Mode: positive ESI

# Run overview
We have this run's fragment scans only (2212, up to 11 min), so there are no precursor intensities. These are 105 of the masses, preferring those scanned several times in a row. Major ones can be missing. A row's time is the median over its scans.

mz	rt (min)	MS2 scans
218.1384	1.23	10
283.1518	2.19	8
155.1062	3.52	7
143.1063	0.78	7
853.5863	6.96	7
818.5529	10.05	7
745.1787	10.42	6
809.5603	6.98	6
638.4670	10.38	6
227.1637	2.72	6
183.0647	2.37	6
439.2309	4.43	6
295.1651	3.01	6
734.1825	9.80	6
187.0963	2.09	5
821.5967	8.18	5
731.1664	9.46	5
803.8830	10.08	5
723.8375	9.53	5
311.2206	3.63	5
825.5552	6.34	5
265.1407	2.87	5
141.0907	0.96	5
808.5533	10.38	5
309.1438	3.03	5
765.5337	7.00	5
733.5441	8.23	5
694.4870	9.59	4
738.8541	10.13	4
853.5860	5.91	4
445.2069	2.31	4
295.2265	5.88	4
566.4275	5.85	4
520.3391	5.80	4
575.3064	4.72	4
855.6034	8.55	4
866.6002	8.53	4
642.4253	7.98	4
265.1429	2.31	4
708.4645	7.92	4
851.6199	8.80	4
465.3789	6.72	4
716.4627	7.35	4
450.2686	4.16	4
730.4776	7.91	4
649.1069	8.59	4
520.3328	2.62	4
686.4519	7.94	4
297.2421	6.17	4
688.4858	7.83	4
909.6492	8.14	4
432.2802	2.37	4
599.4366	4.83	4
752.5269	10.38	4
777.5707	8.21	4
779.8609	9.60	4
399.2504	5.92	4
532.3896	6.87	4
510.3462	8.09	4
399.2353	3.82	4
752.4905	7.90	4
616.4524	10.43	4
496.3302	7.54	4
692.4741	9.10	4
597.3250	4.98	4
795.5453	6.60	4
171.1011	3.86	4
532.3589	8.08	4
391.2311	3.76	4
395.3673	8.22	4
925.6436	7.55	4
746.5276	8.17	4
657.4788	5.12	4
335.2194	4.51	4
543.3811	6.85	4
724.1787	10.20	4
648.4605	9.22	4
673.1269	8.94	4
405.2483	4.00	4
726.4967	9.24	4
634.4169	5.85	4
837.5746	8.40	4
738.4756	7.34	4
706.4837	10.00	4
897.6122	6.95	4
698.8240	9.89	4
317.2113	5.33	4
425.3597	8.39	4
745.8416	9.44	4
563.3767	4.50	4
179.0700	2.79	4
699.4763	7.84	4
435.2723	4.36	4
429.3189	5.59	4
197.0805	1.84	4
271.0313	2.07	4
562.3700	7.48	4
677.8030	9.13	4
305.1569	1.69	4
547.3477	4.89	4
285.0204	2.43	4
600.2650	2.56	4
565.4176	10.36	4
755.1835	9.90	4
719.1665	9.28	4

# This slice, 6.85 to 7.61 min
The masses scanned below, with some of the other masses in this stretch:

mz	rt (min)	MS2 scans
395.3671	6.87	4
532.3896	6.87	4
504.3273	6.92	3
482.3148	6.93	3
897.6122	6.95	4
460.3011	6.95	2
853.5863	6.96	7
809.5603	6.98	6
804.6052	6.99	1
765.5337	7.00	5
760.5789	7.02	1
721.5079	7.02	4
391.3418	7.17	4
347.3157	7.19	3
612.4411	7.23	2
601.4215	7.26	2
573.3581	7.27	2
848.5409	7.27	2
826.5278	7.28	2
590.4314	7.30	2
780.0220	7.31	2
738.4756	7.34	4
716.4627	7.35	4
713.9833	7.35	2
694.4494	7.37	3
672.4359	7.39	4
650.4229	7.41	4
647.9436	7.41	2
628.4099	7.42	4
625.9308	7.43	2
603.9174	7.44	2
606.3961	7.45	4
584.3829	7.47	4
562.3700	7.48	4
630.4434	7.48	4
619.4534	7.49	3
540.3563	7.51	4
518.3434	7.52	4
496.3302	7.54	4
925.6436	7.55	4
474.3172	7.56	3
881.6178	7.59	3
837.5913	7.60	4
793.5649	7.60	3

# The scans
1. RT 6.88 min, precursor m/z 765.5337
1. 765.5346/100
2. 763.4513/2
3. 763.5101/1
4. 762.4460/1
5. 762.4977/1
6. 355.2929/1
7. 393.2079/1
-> Tentative composition C38H78NaO13+. This ion alone may not settle the call.

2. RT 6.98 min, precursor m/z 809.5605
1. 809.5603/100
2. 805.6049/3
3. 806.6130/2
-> Tentative composition C40H82NaO14+. This ion alone may not settle the call.

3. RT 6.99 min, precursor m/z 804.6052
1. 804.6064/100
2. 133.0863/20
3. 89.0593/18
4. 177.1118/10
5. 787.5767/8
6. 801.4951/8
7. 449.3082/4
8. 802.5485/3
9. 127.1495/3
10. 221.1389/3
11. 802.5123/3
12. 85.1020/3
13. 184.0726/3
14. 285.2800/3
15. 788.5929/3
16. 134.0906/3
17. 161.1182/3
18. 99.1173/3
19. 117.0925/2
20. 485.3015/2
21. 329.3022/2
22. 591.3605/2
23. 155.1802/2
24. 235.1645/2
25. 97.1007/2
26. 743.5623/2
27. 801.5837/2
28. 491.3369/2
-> Tentative composition C40H86NO14+. Estimated probability 0.58.
Ranked candidates for C40H82O14 [M+NH4]+: CCCCCCCCCCCCCCOCCOCCOCCOCCOCCOCCOCCOCCOCCOCCOCCOCCOCCO, p=21% | other, p=79%
Fragment ions: 89.0593 = C4H9O2+ | 97.1007 = C7H13+ | 99.1173 = C7H15+ | 133.0863 = C6H13O3+ | 177.1118 = C8H17O4+ | 787.5767 = C40H83O14+ (NH3 lost) | 804.6064 = C40H86NO14+ precursor

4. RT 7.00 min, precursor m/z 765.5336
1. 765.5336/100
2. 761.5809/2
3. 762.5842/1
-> Tentative composition C38H78NaO13+. This ion alone may not settle the call.

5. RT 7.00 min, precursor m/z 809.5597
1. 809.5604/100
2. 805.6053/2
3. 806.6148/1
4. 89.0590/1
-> Tentative composition C40H82NaO14+. This ion alone may not settle the call.

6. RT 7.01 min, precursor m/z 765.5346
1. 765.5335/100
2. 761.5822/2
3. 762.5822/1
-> Tentative composition C38H78NaO13+. This ion alone may not settle the call.

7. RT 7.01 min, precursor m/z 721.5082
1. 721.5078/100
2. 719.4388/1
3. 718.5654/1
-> Ion formula C36H74NaO12+; adduct and structure open. This ion alone may not settle the call.

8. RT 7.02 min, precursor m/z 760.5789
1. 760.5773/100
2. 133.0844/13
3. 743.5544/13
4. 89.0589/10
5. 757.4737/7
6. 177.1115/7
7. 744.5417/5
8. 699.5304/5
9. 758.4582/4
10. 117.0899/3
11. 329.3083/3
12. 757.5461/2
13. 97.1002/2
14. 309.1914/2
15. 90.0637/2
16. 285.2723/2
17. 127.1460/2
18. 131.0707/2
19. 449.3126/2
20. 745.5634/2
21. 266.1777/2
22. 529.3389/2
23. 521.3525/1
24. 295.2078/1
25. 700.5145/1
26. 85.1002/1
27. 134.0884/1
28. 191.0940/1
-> Likely formula C38H78O13 ([M+NH4]+, ion C38H82NO13+).

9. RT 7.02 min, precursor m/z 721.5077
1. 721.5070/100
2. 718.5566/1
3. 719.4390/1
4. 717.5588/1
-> Ion formula C36H74NaO12+; adduct and structure open. This ion alone may not settle the call.

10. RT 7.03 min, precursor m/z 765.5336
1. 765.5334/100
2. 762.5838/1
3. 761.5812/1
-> Elutes with scan 8, and together they fit one molecule, C38H78O13, as [M+NH4]+ there and [M+Na]+ here. The ion is then C38H78NaO13+.

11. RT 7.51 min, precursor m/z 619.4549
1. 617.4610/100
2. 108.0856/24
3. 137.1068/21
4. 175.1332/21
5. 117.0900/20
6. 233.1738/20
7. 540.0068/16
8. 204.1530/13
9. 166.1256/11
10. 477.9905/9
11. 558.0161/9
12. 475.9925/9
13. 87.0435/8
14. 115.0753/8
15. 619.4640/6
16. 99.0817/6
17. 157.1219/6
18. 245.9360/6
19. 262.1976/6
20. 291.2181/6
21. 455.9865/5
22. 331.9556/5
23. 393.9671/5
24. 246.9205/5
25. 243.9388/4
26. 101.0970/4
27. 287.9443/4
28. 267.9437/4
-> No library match. No formula scored well. Small ions: 157.1219 C9H17O2+, 137.1068 C8H13N2+, 115.0753 C6H11O2+, 87.0435 C4H7O2+.

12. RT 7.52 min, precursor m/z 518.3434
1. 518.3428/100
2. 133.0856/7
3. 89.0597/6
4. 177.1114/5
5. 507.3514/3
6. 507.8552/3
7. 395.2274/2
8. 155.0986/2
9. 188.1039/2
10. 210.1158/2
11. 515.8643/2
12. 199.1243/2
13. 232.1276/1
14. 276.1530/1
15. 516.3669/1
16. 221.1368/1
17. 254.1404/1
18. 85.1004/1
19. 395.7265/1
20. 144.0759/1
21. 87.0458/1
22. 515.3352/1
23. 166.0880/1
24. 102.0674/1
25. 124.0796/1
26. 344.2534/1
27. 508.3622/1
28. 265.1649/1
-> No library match. No formula scored well. Small ions: 144.0759 C5H10N3O2+, 133.0856 C6H13O3+, 89.0597 C4H9O2+, 85.1004 C6H13+. Often a marker: 133.0856 (polyethylene glycol unit), 89.0597 (polyethylene glycol unit); isomers are possible.

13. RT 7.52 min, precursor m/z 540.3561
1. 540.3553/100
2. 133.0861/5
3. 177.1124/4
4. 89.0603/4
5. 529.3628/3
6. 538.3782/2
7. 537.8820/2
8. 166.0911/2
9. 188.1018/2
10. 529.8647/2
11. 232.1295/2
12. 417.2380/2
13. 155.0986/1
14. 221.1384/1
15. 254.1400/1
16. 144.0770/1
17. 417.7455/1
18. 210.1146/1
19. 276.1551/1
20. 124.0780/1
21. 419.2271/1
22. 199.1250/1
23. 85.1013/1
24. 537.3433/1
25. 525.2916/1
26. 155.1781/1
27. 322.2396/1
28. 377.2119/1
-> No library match. No formula scored well. Small ions: 133.0861 C6H13O3+, 85.1013 C6H13+. Often a marker: 133.0861 (polyethylene glycol unit); isomers are possible.

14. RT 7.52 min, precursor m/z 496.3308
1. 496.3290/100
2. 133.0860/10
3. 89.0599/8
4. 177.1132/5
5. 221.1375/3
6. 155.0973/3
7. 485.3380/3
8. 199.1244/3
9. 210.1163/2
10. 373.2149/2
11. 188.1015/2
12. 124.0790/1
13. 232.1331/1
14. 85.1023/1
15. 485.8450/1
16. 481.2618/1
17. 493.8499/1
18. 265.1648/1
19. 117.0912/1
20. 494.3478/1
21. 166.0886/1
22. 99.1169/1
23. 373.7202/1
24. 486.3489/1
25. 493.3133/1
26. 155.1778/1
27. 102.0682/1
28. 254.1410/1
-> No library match. No formula scored well. Small ions: 133.0860 C6H13O3+, 117.0912 C6H13O2+, 99.1169 C7H15+, 89.0599 C4H9O2+. Often a marker: 133.0860 (polyethylene glycol unit), 89.0599 (polyethylene glycol unit); isomers are possible.

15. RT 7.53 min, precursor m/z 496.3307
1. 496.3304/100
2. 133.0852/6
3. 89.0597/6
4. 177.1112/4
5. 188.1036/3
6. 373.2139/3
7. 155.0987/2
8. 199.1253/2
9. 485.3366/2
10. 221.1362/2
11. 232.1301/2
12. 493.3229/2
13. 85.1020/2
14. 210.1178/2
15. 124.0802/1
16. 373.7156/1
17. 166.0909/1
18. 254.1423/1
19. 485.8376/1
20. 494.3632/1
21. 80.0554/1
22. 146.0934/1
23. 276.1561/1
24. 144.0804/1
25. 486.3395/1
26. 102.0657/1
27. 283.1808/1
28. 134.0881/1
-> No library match. No formula scored well. Small ions: 144.0804 C10H10N+, 102.0657 C3H8N3O+, 89.0597 C4H9O2+. Often a marker: 89.0597 (polyethylene glycol unit); isomers are possible.

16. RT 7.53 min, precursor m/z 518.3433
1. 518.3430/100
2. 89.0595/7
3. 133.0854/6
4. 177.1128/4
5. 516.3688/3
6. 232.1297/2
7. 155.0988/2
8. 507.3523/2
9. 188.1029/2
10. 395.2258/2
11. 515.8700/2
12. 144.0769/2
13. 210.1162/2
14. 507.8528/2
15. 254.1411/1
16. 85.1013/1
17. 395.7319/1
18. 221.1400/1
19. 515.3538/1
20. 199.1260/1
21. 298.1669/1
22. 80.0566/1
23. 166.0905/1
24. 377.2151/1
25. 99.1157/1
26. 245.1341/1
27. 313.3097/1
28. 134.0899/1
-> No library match. No formula scored well. Small ions: 133.0854 C6H13O3+, 89.0595 C4H9O2+, 85.1013 C6H13+. Often a marker: 133.0854 (polyethylene glycol unit), 89.0595 (polyethylene glycol unit); isomers are possible.

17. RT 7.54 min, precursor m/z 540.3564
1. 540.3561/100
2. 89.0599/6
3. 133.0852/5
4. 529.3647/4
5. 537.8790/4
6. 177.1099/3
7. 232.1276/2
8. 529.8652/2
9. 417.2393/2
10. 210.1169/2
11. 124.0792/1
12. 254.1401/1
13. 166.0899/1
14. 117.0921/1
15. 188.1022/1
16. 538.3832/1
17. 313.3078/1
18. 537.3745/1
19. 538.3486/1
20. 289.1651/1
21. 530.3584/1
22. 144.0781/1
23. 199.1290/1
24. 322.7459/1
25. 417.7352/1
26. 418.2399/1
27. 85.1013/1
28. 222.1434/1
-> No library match. No formula scored well. Small ions: 89.0599 C4H9O2+, 85.1013 C6H13+. Often a marker: 89.0599 (polyethylene glycol unit); isomers are possible.

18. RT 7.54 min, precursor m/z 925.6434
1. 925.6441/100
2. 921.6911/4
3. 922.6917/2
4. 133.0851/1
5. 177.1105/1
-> Tentative composition C46H94NaO16+. This ion alone may not settle the call.

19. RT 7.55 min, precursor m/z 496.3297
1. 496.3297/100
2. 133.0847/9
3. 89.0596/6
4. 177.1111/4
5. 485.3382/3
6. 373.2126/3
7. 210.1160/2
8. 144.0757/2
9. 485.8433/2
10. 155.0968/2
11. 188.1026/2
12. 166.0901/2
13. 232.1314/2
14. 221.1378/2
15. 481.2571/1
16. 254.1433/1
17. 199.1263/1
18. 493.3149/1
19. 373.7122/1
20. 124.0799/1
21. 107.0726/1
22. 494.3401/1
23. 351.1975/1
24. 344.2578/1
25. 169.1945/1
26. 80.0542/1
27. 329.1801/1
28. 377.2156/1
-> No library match. No formula scored well. Small ions: 169.1945 C12H25+, 89.0596 C4H9O2+. Often a marker: 89.0596 (polyethylene glycol unit); isomers are possible.

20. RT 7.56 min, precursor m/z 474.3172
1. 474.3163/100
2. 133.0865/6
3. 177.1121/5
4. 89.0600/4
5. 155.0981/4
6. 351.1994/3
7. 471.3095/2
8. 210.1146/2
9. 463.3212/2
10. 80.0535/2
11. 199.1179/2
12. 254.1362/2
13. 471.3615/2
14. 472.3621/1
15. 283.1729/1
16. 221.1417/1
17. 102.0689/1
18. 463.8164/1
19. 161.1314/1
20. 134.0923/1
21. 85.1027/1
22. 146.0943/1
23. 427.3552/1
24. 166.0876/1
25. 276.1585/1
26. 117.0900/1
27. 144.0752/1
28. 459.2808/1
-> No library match. No formula scored well. Small ions: 161.1314 C12H17+, 89.0600 C4H9O2+. Often a marker: 89.0600 (polyethylene glycol unit); isomers are possible.

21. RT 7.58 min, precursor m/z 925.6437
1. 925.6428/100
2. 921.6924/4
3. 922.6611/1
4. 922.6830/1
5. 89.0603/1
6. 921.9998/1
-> Tentative composition C46H94NaO16+. This ion alone may not settle the call.

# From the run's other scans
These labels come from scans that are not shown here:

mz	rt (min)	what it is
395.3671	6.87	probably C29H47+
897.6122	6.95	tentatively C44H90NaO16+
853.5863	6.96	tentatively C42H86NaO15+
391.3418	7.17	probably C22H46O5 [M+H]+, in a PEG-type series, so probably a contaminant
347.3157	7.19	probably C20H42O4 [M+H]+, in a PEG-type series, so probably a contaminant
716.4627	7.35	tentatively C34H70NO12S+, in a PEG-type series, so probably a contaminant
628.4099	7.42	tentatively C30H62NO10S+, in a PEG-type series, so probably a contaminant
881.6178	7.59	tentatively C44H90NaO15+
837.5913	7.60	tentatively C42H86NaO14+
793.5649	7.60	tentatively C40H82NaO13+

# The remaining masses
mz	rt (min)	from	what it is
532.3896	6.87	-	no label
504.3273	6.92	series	likely an ethoxylated polymer, in a series 44.026 Da apart in neutral mass
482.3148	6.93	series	likely an ethoxylated polymer, in a series 44.026 Da apart in neutral mass
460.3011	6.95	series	likely an ethoxylated polymer, in a series 44.026 Da apart in neutral mass
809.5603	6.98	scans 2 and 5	tentatively C40H82NaO14+
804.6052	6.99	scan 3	tentatively C40H86NO14+
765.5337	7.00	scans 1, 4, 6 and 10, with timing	probably [M+Na]+ of the molecule that gives 760.5789 (C38H78O13)
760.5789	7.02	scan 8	probably C38H78O13 [M+NH4]+
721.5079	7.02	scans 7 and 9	probably C36H74NaO12+
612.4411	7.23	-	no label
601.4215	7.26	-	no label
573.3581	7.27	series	likely an ethoxylated polymer, in a series 44.026 Da apart in neutral mass
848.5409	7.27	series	likely an ethoxylated polymer, in a series 44.026 Da apart in neutral mass
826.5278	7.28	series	likely an ethoxylated polymer, in a series 44.026 Da apart in neutral mass
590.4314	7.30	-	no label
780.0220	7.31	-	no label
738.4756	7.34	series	likely an ethoxylated polymer, in a series 44.026 Da apart in neutral mass
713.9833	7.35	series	likely an ethoxylated polymer, in a series 44.026 Da apart in neutral mass
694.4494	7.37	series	likely an ethoxylated polymer, in a series 44.026 Da apart in neutral mass
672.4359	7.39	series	likely an ethoxylated polymer, in a series 44.026 Da apart in neutral mass
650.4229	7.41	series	likely an ethoxylated polymer, in a series 44.026 Da apart in neutral mass
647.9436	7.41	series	likely an ethoxylated polymer, in a series 44.026 Da apart in neutral mass
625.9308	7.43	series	likely an ethoxylated polymer, in a series 44.026 Da apart in neutral mass
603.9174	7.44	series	likely an ethoxylated polymer, in a series 44.026 Da apart in neutral mass
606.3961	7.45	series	likely an ethoxylated polymer, in a series 44.026 Da apart in neutral mass
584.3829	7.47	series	likely an ethoxylated polymer, in a series 44.026 Da apart in neutral mass
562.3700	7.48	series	likely an ethoxylated polymer, in a series 44.026 Da apart in neutral mass
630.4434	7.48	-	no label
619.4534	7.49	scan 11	no label
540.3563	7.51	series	likely an ethoxylated polymer, in a series 44.026 Da apart in neutral mass
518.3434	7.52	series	likely an ethoxylated polymer, in a series 44.026 Da apart in neutral mass
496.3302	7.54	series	likely an ethoxylated polymer, in a series 44.026 Da apart in neutral mass
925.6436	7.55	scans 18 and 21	tentatively C46H94NaO16+
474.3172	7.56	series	likely an ethoxylated polymer, in a series 44.026 Da apart in neutral mass

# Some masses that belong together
- At 7.02 min, 2 masses probably come from one molecule, C38H78O13: 760.5789 [M+NH4]+ and 765.5337 [M+Na]+.